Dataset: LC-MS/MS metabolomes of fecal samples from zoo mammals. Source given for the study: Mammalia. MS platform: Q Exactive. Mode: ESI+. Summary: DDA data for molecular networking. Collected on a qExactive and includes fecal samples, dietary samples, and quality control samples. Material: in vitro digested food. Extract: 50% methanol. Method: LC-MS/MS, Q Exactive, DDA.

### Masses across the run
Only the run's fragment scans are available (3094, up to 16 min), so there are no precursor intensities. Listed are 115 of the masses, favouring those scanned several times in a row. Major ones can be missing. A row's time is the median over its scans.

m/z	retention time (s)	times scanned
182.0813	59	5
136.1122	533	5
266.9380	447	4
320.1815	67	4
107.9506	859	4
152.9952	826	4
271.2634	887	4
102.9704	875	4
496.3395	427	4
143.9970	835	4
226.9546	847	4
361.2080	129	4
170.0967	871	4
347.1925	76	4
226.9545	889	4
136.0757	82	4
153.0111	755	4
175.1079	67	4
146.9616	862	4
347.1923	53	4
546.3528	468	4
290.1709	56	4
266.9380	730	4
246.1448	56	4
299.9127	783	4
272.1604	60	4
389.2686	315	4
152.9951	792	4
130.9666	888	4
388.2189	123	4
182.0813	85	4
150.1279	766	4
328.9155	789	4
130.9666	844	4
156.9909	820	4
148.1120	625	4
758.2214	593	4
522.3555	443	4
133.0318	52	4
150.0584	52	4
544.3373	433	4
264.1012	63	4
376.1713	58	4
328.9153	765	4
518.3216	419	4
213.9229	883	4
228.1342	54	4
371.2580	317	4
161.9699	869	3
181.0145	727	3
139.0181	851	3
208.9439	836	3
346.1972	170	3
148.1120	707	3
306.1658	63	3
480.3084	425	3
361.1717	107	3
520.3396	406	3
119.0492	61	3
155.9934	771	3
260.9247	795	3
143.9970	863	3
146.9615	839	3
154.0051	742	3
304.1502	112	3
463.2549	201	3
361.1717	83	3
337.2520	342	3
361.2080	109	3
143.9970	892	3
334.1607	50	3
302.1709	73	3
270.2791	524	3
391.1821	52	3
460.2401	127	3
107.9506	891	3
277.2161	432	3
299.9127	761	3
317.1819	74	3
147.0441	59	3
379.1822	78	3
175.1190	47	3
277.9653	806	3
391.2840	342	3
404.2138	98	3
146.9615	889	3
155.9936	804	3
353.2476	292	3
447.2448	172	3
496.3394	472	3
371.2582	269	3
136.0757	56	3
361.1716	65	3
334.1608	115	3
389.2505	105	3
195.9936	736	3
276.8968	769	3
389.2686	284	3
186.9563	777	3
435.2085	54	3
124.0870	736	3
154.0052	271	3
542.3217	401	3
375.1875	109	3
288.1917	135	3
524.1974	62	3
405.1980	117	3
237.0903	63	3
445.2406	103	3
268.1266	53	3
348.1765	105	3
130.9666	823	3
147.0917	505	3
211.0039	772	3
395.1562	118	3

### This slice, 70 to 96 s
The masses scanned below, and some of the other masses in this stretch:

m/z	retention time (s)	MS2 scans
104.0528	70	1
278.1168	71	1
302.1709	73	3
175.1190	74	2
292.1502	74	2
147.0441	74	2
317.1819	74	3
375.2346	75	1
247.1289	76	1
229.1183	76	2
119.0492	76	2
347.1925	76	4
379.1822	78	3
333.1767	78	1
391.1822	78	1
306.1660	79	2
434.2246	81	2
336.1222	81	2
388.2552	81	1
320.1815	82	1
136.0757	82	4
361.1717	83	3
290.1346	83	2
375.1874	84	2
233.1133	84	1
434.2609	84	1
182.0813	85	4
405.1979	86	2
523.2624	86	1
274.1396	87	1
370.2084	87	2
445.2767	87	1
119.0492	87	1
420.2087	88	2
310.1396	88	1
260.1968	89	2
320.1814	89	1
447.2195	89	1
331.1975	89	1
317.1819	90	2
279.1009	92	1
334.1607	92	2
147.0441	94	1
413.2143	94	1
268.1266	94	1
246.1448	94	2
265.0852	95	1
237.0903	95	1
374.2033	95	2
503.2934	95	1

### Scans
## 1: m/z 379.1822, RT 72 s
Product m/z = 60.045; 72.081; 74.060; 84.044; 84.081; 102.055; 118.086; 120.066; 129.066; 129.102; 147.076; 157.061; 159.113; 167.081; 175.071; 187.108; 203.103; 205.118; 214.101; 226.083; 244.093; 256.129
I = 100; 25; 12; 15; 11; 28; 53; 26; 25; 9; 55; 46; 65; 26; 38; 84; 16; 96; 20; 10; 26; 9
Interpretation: Likely formula C14H26N4O8 ([M+H]+, ion C14H27N4O8+). Likely class: Polypeptides.
Possible structures for C14H26N4O8 [M+H]+ (probability): CC(C)C(NC(=O)C(CO)NC(=O)C(CO)NC(=O)C(N)CO)C(=O)O (in silico), p=20%; CC(C)C(NC(=O)C(N)CO)C(=O)NC(CO)C(=O)NC(CO)C(=O)O, p=4%; none of these, p=76%
Annotated peaks: m/z 60.045 C2H6NO+; m/z 72.081 C4H10N+; m/z 74.060 C3H8NO+; m/z 84.044 C4H6NO+; m/z 84.081 C5H10N+; m/z 102.055 C4H8NO2+; m/z 118.086 C5H12NO2+; m/z 120.066 C4H10NO3+; m/z 129.066 C5H9N2O2+; m/z 129.102 C6H13N2O+; m/z 147.076 C5H11N2O3+; m/z 157.061 C6H9N2O3+; m/z 159.113 C7H15N2O2+; m/z 167.081 C8H11N2O2+; m/z 175.071 C6H11N2O4+; m/z 187.108 C8H15N2O3+ loss of C6H12N2O5; m/z 203.103 C8H15N2O4+ loss of C6H12N2O4; m/z 205.118 C8H17N2O4+ loss of C6H10N2O4; m/z 244.093 C9H14N3O5+ loss of C5H13NO3; m/z 256.129 C11H18N3O4+ loss of C3H9NO4

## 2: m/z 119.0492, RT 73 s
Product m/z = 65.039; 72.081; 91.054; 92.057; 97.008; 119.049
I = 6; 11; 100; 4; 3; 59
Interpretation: The ion is C8H7O+. May be an in-source fragment.
Annotated peaks: m/z 65.039 C5H5+ loss of C3H2O; m/z 91.054 C7H7+ loss of CO; m/z 119.049 C8H7O+ (precursor)

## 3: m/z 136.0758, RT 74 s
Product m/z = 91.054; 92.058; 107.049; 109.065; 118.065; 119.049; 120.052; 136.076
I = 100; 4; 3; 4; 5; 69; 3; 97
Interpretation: The ion is C8H10NO+. May be an in-source fragment.
Annotated peaks: m/z 91.054 C7H7+ loss of CH3NO; m/z 118.065 C8H8N+ loss of H2O; m/z 119.049 C8H7O+ loss of NH3; m/z 136.076 C8H10NO+ (precursor)

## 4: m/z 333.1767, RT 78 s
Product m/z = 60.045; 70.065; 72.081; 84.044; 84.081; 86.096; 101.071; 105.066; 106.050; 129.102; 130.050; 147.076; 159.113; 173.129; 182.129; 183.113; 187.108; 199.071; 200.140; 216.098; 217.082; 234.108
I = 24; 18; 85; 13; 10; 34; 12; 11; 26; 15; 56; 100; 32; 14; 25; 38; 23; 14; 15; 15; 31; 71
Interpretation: Tentatively Val-Ser-Gln, CC(C)C(N)C(=O)NC(CO)C(=O)NC(CCC(N)=O)C(=O)O or a related isomer (C13H24N4O6, [M+H]+).
Possible structures for C13H24N4O6 [M+H]+ (probability): Val-Ser-Gln, CC(C)C(N)C(=O)NC(CO)C(=O)NC(CCC(N)=O)C(=O)O, p=43%; none of these, p=57%
Annotated peaks: m/z 60.045 C2H6NO+; m/z 70.065 C4H8N+; m/z 72.081 C4H10N+; m/z 84.044 C4H6NO+; m/z 84.081 C5H10N+; m/z 86.096 C5H12N+; m/z 101.071 C4H9N2O+; m/z 105.066 C3H9N2O2+; m/z 106.050 C3H8NO3+; m/z 129.102 C6H13N2O+; m/z 130.050 C5H8NO3+; m/z 147.076 C5H11N2O3+ loss of C8H14N2O3; m/z 159.113 C7H15N2O2+ loss of C6H10N2O4; m/z 173.129 C8H17N2O2+ loss of C5H8N2O4; m/z 182.129 C9H16N3O+ loss of C4H9NO5; m/z 183.113 C9H15N2O2+ loss of C4H10N2O4; m/z 187.108 C8H15N2O3+ loss of C5H10N2O3; m/z 199.071 C8H11N2O4+ loss of C5H14N2O2; m/z 200.140 C9H18N3O2+ loss of C4H7NO4; m/z 216.098 C8H14N3O4+ loss of C5H11NO2; m/z 217.082 C8H13N2O5+ loss of C5H12N2O; m/z 234.108 C8H16N3O5+ loss of C5H9NO

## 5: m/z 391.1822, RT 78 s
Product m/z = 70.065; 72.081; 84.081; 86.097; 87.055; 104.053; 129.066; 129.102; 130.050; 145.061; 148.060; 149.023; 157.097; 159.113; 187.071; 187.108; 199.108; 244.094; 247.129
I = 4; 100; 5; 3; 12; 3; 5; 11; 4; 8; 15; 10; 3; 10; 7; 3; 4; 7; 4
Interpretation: Ion formula probably C15H27N4O8+.
Possible structures for C15H26N4O8 [M+H]+ (probability): CC(C)C(N)C(=O)NCC(=O)NC(CO)C(=O)NC(CCC(=O)O)C(=O)O, p=21%; CC(C)C(N)C(=O)NC(CO)C(=O)NCC(=O)NC(CCC(=O)O)C(=O)O, p=10%; none of these, p=69%
Annotated peaks: m/z 72.081 C4H10N+; m/z 84.081 C5H10N+; m/z 87.055 C3H7N2O+; m/z 129.066 C5H9N2O2+; m/z 129.102 C6H13N2O+; m/z 145.061 C5H9N2O3+; m/z 148.060 C5H10NO4+; m/z 149.023 C8H5O3+; m/z 159.113 C7H15N2O2+; m/z 187.071 C7H11N2O4+; m/z 244.094 C9H14N3O5+ loss of C6H13NO3; m/z 247.129 C10H19N2O5+ loss of C5H8N2O3

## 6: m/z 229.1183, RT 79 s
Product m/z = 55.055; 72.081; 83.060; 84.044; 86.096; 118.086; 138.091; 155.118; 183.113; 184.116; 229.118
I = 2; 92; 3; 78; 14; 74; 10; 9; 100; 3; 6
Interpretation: The ion is C10H17N2O4+. Likely class: Carboxylic acids and derivatives.
Possible structures for C10H16N2O4 [M+H]+ (probability): Pyroglutamylvaline, CC(C)C(NC(=O)C1CCC(=O)N1)C(=O)O, p=29%; 3-(3,6-dioxo-5-propan-2-ylpiperazin-2-yl)propanoic acid, CC(C)C1NC(=O)C(CCC(=O)O)NC1=O, p=7%; none of these, p=64%
Annotated peaks: m/z 72.081 C4H10N+ loss of C6H7NO4; m/z 84.044 C4H6NO+ loss of C6H11NO3; m/z 86.096 C5H12N+ loss of C5H5NO4; m/z 118.086 C5H12NO2+ loss of C5H5NO2; m/z 138.091 C8H12NO+ loss of C2H5NO3; m/z 155.118 C8H15N2O+ loss of C2H2O3; m/z 183.113 C9H15N2O2+ loss of CH2O2; m/z 229.118 C10H17N2O4+ (precursor)

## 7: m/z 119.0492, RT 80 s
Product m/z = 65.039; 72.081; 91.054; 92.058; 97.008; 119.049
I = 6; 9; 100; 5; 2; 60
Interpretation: The ion is C8H7O+. May be an in-source fragment.
Annotated peaks: m/z 65.039 C5H5+ loss of C3H2O; m/z 91.054 C7H7+ loss of CO; m/z 119.049 C8H7O+ (precursor)

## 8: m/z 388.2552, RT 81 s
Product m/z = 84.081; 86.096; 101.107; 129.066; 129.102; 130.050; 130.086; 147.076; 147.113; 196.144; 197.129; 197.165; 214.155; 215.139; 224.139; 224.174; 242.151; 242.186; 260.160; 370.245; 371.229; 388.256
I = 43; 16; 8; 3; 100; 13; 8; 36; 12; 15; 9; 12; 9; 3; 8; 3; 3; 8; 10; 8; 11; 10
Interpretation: Level 3: C17H33N5O5 | [M+H]+ | glutaminylleucyllysine or isomer | CC(C)CC(NC(=O)C(N)CCC(N)=O)C(=O)NC(CCCCN)C(=O)O. Belongs to Polypeptides.
Annotated peaks: m/z 84.081 C5H10N+; m/z 86.096 C5H12N+; m/z 101.107 C5H13N2+; m/z 129.066 C5H9N2O2+; m/z 129.102 C6H13N2O+; m/z 130.050 C5H8NO3+; m/z 130.086 C6H12NO2+; m/z 147.076 C5H11N2O3+; m/z 147.113 C6H15N2O2+; m/z 196.144 C10H18N3O+ loss of C7H16N2O4; m/z 197.129 C10H17N2O2+ loss of C7H17N3O3; m/z 214.155 C10H20N3O2+ loss of C7H14N2O3; m/z 215.139 C10H19N2O3+ loss of C7H15N3O2; m/z 224.139 C11H18N3O2+ loss of C6H16N2O3; m/z 242.151 C11H20N3O3+ loss of C6H14N2O2; m/z 370.245 C17H32N5O4+ loss of H2O; m/z 371.229 C17H31N4O5+ loss of NH3; m/z 388.256 C17H34N5O5+ (precursor)

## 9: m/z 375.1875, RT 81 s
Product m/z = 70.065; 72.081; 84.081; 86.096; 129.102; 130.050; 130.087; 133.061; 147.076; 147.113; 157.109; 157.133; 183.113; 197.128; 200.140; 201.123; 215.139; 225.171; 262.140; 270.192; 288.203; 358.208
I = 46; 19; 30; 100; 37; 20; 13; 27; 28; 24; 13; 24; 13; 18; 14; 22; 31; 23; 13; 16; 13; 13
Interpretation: Likely formula C15H26N4O7 ([M+H]+, ion C15H27N4O7+). Likely class: Polypeptides.
Annotated peaks: m/z 70.065 C4H8N+; m/z 72.081 C4H10N+; m/z 84.081 C5H10N+; m/z 86.096 C5H12N+; m/z 129.102 C6H13N2O+; m/z 130.050 C5H8NO3+; m/z 130.087 C6H12NO2+; m/z 133.061 C4H9N2O3+; m/z 147.076 C5H11N2O3+; m/z 147.113 C6H15N2O2+; m/z 157.109 C6H13N4O+; m/z 157.133 C8H17N2O+; m/z 183.113 C9H15N2O2+ loss of C6H12N2O5; m/z 197.128 C10H17N2O2+ loss of C5H10N2O5; m/z 200.140 C9H18N3O2+ loss of C6H9NO5; m/z 201.123 C9H17N2O3+ loss of C6H10N2O4; m/z 215.139 C10H19N2O3+ loss of C5H8N2O4; m/z 225.171 C11H21N4O+ loss of C4H6O6; m/z 262.140 C10H20N3O5+ loss of C5H7NO2

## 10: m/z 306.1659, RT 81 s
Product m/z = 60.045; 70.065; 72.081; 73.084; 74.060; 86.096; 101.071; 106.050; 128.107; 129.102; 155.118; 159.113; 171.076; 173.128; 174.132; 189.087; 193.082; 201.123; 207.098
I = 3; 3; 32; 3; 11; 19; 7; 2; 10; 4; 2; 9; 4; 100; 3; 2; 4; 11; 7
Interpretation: Likely formula C12H23N3O6 ([M+H]+, ion C12H24N3O6+). Likely class: Polypeptides.
Possible structures for C12H23N3O6 [M+H]+ (probability): Thr-Val-Ser, CC(C)C(NC(=O)C(N)C(C)O)C(=O)NC(CO)C(=O)O, p=49%; none of these, p=51%
Annotated peaks: m/z 72.081 C4H10N+; m/z 74.060 C3H8NO+; m/z 86.096 C5H12N+; m/z 101.071 C4H9N2O+; m/z 128.107 C7H14NO+ loss of C5H10N2O5; m/z 159.113 C7H15N2O2+ loss of C5H9NO4; m/z 171.076 C7H11N2O3+ loss of C5H13NO3; m/z 173.128 C8H17N2O2+ loss of C4H7NO4; m/z 201.123 C9H17N2O3+ loss of C3H7NO3; m/z 207.098 C7H15N2O5+ loss of C5H9NO

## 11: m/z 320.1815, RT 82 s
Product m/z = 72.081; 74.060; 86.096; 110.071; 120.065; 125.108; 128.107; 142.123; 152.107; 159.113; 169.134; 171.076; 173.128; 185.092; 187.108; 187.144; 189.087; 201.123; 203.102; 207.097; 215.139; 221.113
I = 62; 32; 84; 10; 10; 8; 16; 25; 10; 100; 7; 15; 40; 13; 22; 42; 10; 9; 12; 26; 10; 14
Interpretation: Likely formula C13H25N3O6 ([M+H]+, ion C13H26N3O6+).
Possible structures for C13H25N3O6 [M+H]+ (probability): Leu-Thr-Ser, CC(C)CC(N)C(=O)NC(C(=O)NC(CO)C(=O)O)C(C)O, p=13%; none of these, p=87%
Annotated peaks: m/z 72.081 C4H10N+; m/z 74.060 C3H8NO+; m/z 86.096 C5H12N+; m/z 110.071 C5H8N3+; m/z 120.065 C4H10NO3+; m/z 125.108 C7H13N2+ loss of C6H13NO6; m/z 128.107 C7H14NO+ loss of C6H12N2O5; m/z 142.123 C8H16NO+ loss of C5H10N2O5; m/z 152.107 C9H14NO+ loss of C4H12N2O5; m/z 159.113 C7H15N2O2+ loss of C6H11NO4; m/z 169.134 C9H17N2O+ loss of C4H9NO5; m/z 171.076 C7H11N2O3+ loss of C6H15NO3; m/z 173.128 C8H17N2O2+ loss of C5H9NO4; m/z 185.092 C8H13N2O3+ loss of C5H13NO3; m/z 187.108 C8H15N2O3+ loss of C5H11NO3; m/z 187.144 C9H19N2O2+ loss of C4H7NO4; m/z 189.087 C7H13N2O4+ loss of C6H13NO2; m/z 201.123 C9H17N2O3+ loss of C4H9NO3; m/z 203.102 C8H15N2O4+ loss of C5H11NO2; m/z 207.097 C7H15N2O5+ loss of C6H11NO; m/z 215.139 C10H19N2O3+ loss of C3H7NO3; m/z 221.113 C8H17N2O5+ loss of C5H9NO

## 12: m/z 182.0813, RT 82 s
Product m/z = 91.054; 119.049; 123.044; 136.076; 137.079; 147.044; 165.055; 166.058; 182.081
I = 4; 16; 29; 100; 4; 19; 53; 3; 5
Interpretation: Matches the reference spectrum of Tyrosine. Formula C9H11NO3, ion [M+H]+, structure c1(CC(N)C(=O)O)ccc(O)cc1. Isomers are not excluded. Belongs to Organic acids and derivatives > Carboxylic acids and derivatives.
Annotated peaks: m/z 91.054 C7H7+ loss of C2H5NO3; m/z 119.049 C8H7O+ loss of CH5NO2; m/z 123.044 C7H7O2+ loss of C2H5NO; m/z 136.076 C8H10NO+ loss of CH2O2; m/z 147.044 C9H7O2+ loss of H2O + NH3; m/z 165.055 C9H9O3+ loss of NH3; m/z 182.081 C9H12NO3+ (precursor)

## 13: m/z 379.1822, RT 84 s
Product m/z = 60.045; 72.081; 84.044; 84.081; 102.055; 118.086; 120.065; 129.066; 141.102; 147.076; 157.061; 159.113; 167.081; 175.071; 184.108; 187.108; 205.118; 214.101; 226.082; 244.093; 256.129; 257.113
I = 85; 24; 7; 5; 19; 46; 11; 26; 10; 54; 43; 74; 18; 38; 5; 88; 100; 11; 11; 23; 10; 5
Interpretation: Likely formula C14H26N4O8 ([M+H]+, ion C14H27N4O8+).
Possible structures for C14H26N4O8 [M+H]+ (probability): CC(C)C(NC(=O)C(CO)NC(=O)C(CO)NC(=O)C(N)CO)C(=O)O (in silico), p=20%; CC(C)C(NC(=O)C(N)CO)C(=O)NC(CO)C(=O)NC(CO)C(=O)O, p=4%; none of these, p=76%
Annotated peaks: m/z 60.045 C2H6NO+; m/z 72.081 C4H10N+; m/z 84.044 C4H6NO+; m/z 84.081 C5H10N+; m/z 102.055 C4H8NO2+; m/z 118.086 C5H12NO2+; m/z 120.065 C4H10NO3+; m/z 129.066 C5H9N2O2+; m/z 141.102 C7H13N2O+; m/z 147.076 C5H11N2O3+; m/z 157.061 C6H9N2O3+; m/z 159.113 C7H15N2O2+; m/z 167.081 C8H11N2O2+; m/z 175.071 C6H11N2O4+; m/z 184.108 C8H14N3O2+ loss of C6H13NO6; m/z 187.108 C8H15N2O3+ loss of C6H12N2O5; m/z 205.118 C8H17N2O4+ loss of C6H10N2O4; m/z 244.093 C9H14N3O5+ loss of C5H13NO3; m/z 256.129 C11H18N3O4+ loss of C3H9NO4; m/z 257.113 C11H17N2O5+ loss of C3H10N2O3

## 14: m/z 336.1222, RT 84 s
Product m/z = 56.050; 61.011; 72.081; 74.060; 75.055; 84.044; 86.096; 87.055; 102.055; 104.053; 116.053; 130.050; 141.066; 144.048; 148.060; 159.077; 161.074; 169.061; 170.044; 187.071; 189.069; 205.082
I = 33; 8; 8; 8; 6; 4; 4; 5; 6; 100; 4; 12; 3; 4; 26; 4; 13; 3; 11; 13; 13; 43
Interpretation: Likely formula C12H21N3O6S ([M+H]+, ion C12H22N3O6S+).
Possible structures for C12H21N3O6S [M+H]+ (probability): Met-Gly-Glu, CSCCC(N)C(=O)NCC(=O)NC(CCC(=O)O)C(=O)O, p=47%; none of these, p=53%
Annotated peaks: m/z 56.050 C3H6N+; m/z 61.011 C2H5S+; m/z 72.081 C4H10N+; m/z 74.060 C3H8NO+; m/z 75.055 C2H7N2O+; m/z 84.044 C4H6NO+; m/z 86.096 C5H12N+; m/z 87.055 C3H7N2O+; m/z 102.055 C4H8NO2+; m/z 104.053 C4H10NS+; m/z 116.053 C5H10NS+; m/z 130.050 C5H8NO3+; m/z 148.060 C5H10NO4+ loss of C7H12N2O2S; m/z 159.077 C6H11N2O3+ loss of C6H11NO3S; m/z 161.074 C6H13N2OS+ loss of C6H9NO5; m/z 170.044 C7H8NO4+ loss of C5H14N2O2S; m/z 187.071 C7H11N2O4+ loss of C5H11NO2S; m/z 189.069 C7H13N2O2S+ loss of C5H9NO4; m/z 205.082 C7H13N2O5+ loss of C5H9NOS

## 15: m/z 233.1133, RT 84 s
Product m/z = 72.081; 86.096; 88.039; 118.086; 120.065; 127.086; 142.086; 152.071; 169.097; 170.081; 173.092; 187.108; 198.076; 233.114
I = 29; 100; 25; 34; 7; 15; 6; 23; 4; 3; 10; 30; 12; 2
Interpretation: Likely formula C9H16N2O5 ([M+H]+, ion C9H17N2O5+). Likely class: Carboxylic acids and derivatives.
Possible structures for C9H16N2O5 [M+H]+ (probability): Aspartyl-Valine, CC(C)C(NC(=O)C(N)CC(=O)O)C(=O)O, p=18%; none of these, p=82%
Annotated peaks: m/z 72.081 C4H10N+ loss of C5H7NO5; m/z 86.096 C5H12N+ loss of C4H5NO5; m/z 88.039 C3H6NO2+ loss of C6H11NO3; m/z 118.086 C5H12NO2+ loss of C4H5NO3; m/z 120.065 C4H10NO3+ loss of C5H7NO2; m/z 127.086 C6H11N2O+ loss of C3H6O4; m/z 142.086 C7H12NO2+ loss of C2H5NO3; m/z 152.071 C8H10NO2+; m/z 173.092 C7H13N2O3+ loss of C2H4O2; m/z 187.108 C8H15N2O3+ loss of CH2O2; m/z 198.076 C9H12NO4+ loss of H2O + NH3; m/z 233.114 C9H17N2O5+ (precursor)

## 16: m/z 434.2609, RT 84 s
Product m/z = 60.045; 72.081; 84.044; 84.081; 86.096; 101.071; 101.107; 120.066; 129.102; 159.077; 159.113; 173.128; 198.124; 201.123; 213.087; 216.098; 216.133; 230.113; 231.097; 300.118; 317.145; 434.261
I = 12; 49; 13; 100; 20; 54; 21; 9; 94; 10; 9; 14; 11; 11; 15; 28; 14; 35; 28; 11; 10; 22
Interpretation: Likely formula C18H35N5O7 ([M+H]+, ion C18H36N5O7+). Likely class: Polypeptides.
Annotated peaks: m/z 60.045 C2H6NO+; m/z 72.081 C4H10N+; m/z 84.044 C4H6NO+; m/z 84.081 C5H10N+; m/z 86.096 C5H12N+; m/z 101.071 C4H9N2O+; m/z 101.107 C5H13N2+; m/z 120.066 C4H10NO3+; m/z 129.102 C6H13N2O+; m/z 159.077 C6H11N2O3+; m/z 159.113 C7H15N2O2+; m/z 173.128 C8H17N2O2+; m/z 198.124 C9H16N3O2+; m/z 201.123 C9H17N2O3+; m/z 213.087 C9H13N2O4+; m/z 216.098 C8H14N3O4+; m/z 216.133 C9H18N3O3+; m/z 230.113 C9H16N3O4+; m/z 231.097 C9H15N2O5+; m/z 317.145 C12H21N4O6+ loss of C6H15NO; m/z 434.261 C18H36N5O7+ (precursor)

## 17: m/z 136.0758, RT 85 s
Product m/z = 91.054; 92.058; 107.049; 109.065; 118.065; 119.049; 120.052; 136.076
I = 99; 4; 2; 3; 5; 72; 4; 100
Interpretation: The ion is C8H10NO+. May be an in-source fragment.
Annotated peaks: m/z 91.054 C7H7+ loss of CH3NO; m/z 118.065 C8H8N+ loss of H2O; m/z 119.049 C8H7O+ loss of NH3; m/z 136.076 C8H10NO+ (precursor)

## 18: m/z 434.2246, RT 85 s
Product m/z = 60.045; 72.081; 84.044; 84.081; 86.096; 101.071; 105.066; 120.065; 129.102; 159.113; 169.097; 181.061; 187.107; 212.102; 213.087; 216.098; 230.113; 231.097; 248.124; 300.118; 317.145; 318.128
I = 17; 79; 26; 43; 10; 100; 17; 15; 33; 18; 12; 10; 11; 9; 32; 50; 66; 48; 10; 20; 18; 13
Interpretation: Likely formula C17H31N5O8 ([M+H]+, ion C17H32N5O8+).
Possible structures for C17H31N5O8 [M+H]+ (probability): CC(C)C(N)C(=O)NC(CO)C(=O)NC(CCC(N)=O)C(=O)NC(C(=O)O)C(C)O (in silico), p=13%; none of these, p=87%
Annotated peaks: m/z 60.045 C2H6NO+; m/z 72.081 C4H10N+; m/z 84.044 C4H6NO+; m/z 84.081 C5H10N+; m/z 86.096 C5H12N+; m/z 101.071 C4H9N2O+; m/z 105.066 C3H9N2O2+; m/z 120.065 C4H10NO3+; m/z 129.102 C6H13N2O+; m/z 159.113 C7H15N2O2+; m/z 169.097 C8H13N2O2+; m/z 181.061 C8H9N2O3+; m/z 187.107 C8H15N2O3+; m/z 212.102 C9H14N3O3+; m/z 213.087 C9H13N2O4+; m/z 216.098 C8H14N3O4+; m/z 230.113 C9H16N3O4+; m/z 231.097 C9H15N2O5+; m/z 248.124 C9H18N3O5+ loss of C8H14N2O3; m/z 300.118 C12H18N3O6+ loss of C5H14N2O2; m/z 317.145 C12H21N4O6+ loss of C5H11NO2; m/z 318.128 C12H20N3O7+ loss of C5H12N2O

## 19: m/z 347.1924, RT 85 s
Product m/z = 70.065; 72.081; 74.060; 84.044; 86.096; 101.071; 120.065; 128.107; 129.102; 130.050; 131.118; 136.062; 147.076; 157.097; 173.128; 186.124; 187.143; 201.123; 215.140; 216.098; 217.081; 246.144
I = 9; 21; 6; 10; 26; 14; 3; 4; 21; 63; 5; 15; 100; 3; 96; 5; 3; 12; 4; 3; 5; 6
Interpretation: Likely formula C14H26N4O6 ([M+H]+, ion C14H27N4O6+).
Possible structures for C14H26N4O6 [M+H]+ (probability): Val-Thr-Gln, CC(C)C(N)C(=O)NC(C(=O)NC(CCC(N)=O)C(=O)O)C(C)O, p=14%; none of these, p=86%
Annotated peaks: m/z 70.065 C4H8N+; m/z 72.081 C4H10N+; m/z 74.060 C3H8NO+; m/z 84.044 C4H6NO+; m/z 86.096 C5H12N+; m/z 101.071 C4H9N2O+; m/z 128.107 C7H14NO+; m/z 129.102 C6H13N2O+; m/z 130.050 C5H8NO3+; m/z 131.118 C6H15N2O+; m/z 147.076 C5H11N2O3+; m/z 173.128 C8H17N2O2+ loss of C6H10N2O4; m/z 186.124 C8H16N3O2+ loss of C6H11NO4; m/z 201.123 C9H17N2O3+ loss of C5H10N2O3; m/z 215.140 C10H19N2O3+ loss of C4H8N2O3; m/z 217.081 C8H13N2O5+ loss of C6H14N2O; m/z 246.144 C10H20N3O4+ loss of C4H7NO2

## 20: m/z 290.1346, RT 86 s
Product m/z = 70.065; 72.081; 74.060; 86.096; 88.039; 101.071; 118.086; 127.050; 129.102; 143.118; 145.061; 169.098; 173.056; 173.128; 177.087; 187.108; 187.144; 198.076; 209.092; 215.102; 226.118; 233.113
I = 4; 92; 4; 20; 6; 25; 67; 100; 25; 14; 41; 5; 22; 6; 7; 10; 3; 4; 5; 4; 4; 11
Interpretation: Likely formula C11H19N3O6 ([M+H]+, ion C11H20N3O6+).
Possible structures for C11H19N3O6 [M+H]+ (probability): Gly-Asp-Val, CC(C)C(NC(=O)C(CC(=O)O)NC(=O)CN)C(=O)O, p=47%; none of these, p=53%
Annotated peaks: m/z 72.081 C4H10N+; m/z 74.060 C3H8NO+; m/z 86.096 C5H12N+; m/z 88.039 C3H6NO2+; m/z 101.071 C4H9N2O+ loss of C7H11NO5; m/z 118.086 C5H12NO2+ loss of C6H8N2O4; m/z 127.050 C5H7N2O2+ loss of C6H13NO4; m/z 129.102 C6H13N2O+ loss of C5H7NO5; m/z 143.118 C7H15N2O+ loss of C4H5NO5; m/z 145.061 C5H9N2O3+ loss of C6H11NO3; m/z 169.098 C8H13N2O2+ loss of C3H7NO4; m/z 173.056 C6H9N2O4+ loss of C5H11NO2; m/z 173.128 C8H17N2O2+ loss of C3H3NO4; m/z 177.087 C6H13N2O4+ loss of C5H7NO2; m/z 187.108 C8H15N2O3+ loss of C3H5NO3; m/z 198.076 C9H12NO4+ loss of C2H8N2O2; m/z 209.092 C10H13N2O3+; m/z 226.118 C10H16N3O3+ loss of CH2O2 + H2O; m/z 233.113 C9H17N2O5+ loss of C2H3NO

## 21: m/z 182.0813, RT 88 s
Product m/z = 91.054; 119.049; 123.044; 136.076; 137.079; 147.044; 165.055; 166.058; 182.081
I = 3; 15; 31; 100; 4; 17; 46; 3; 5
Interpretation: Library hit: Tyrosine; C9H11NO3; [M+H]+; NC(Cc1ccc(O)cc1)C(=O)O. Belongs to Organic acids and derivatives > Carboxylic acids and derivatives.
Annotated peaks: m/z 91.054 C7H7+ loss of C2H5NO3; m/z 119.049 C8H7O+ loss of CH5NO2; m/z 123.044 C7H7O2+ loss of C2H5NO; m/z 136.076 C8H10NO+ loss of CH2O2; m/z 147.044 C9H7O2+ loss of H2O + NH3; m/z 165.055 C9H9O3+ loss of NH3; m/z 182.081 C9H12NO3+ (precursor)

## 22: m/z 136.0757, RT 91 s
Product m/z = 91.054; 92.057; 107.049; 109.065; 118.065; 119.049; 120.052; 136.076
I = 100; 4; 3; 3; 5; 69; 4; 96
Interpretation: The ion is C8H10NO+. May be an in-source fragment.
Annotated peaks: m/z 91.054 C7H7+ loss of CH3NO; m/z 118.065 C8H8N+ loss of H2O; m/z 119.049 C8H7O+ loss of NH3; m/z 136.076 C8H10NO+ (precursor)

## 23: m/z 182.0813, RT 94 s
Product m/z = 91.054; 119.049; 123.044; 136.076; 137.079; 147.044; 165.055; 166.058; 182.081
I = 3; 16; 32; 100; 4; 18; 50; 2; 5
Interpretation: Putatively Tyrosine (C9H11NO3, [M+H]+): c1(O)ccc(CC(N)C(=O)O)cc1.
Annotated peaks: m/z 91.054 C7H7+ loss of C2H5NO3; m/z 119.049 C8H7O+ loss of CH5NO2; m/z 123.044 C7H7O2+ loss of C2H5NO; m/z 136.076 C8H10NO+ loss of CH2O2; m/z 147.044 C9H7O2+ loss of H2O + NH3; m/z 165.055 C9H9O3+ loss of NH3; m/z 182.081 C9H12NO3+ (precursor)

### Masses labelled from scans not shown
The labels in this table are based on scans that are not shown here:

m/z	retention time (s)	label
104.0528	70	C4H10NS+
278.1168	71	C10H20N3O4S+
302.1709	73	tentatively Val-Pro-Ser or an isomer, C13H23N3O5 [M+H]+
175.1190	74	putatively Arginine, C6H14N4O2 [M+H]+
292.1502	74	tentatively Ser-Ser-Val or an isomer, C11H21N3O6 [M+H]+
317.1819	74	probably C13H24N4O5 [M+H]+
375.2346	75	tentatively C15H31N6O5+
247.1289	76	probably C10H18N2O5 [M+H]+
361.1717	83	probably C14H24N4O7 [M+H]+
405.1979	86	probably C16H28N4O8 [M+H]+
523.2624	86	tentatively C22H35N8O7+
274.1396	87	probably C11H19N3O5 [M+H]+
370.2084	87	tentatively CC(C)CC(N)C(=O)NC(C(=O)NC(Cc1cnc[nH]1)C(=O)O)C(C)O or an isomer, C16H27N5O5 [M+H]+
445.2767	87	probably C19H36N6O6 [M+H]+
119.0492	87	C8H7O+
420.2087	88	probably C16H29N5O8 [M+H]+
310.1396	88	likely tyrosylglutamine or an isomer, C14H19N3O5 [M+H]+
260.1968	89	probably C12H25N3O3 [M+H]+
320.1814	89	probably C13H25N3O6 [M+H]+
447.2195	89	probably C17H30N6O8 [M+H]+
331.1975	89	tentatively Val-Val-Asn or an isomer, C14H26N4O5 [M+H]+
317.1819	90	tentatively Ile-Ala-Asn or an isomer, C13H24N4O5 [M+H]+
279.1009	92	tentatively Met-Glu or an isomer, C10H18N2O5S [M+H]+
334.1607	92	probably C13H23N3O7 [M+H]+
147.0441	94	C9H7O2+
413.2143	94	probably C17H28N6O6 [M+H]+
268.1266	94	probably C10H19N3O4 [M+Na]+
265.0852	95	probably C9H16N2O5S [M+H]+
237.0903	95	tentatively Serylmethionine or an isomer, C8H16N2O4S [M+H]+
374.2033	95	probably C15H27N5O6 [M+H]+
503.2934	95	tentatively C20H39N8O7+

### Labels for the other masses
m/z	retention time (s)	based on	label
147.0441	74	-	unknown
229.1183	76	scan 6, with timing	probably [M+H-H2O]+ of the molecule that gives 247.1289 (C10H18N2O5)
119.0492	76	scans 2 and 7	C8H7O+
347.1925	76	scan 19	probably C14H26N4O6 [M+H]+
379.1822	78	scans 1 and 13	probably C14H26N4O8 [M+H]+
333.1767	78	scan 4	tentatively Val-Ser-Gln or an isomer, C13H24N4O6 [M+H]+
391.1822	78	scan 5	tentatively C15H27N4O8+
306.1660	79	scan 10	probably C12H23N3O6 [M+H]+
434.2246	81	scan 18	probably C17H31N5O8 [M+H]+
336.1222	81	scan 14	probably C12H21N3O6S [M+H]+
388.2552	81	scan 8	tentatively glutaminylleucyllysine or an isomer, C17H33N5O5 [M+H]+
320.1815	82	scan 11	probably C13H25N3O6 [M+H]+
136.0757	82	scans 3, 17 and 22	C8H10NO+
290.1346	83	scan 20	probably C11H19N3O6 [M+H]+
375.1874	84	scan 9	probably C15H26N4O7 [M+H]+
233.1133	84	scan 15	probably C9H16N2O5 [M+H]+
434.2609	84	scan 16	probably C18H35N5O7 [M+H]+
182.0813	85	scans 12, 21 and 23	putatively Tyrosine, C9H11NO3 [M+H]+
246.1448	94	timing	probably [M+H]+ of the molecule that gives 268.1266 (C10H19N3O4)

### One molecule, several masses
- At 76 s, 2 masses probably come from one molecule, C10H18N2O5: 247.1289 [M+H]+ and 229.1183 [M+H-H2O]+.
- At 94 s, 2 masses probably come from one molecule, C10H19N3O4: 268.1266 [M+Na]+ and 246.1448 [M+H]+.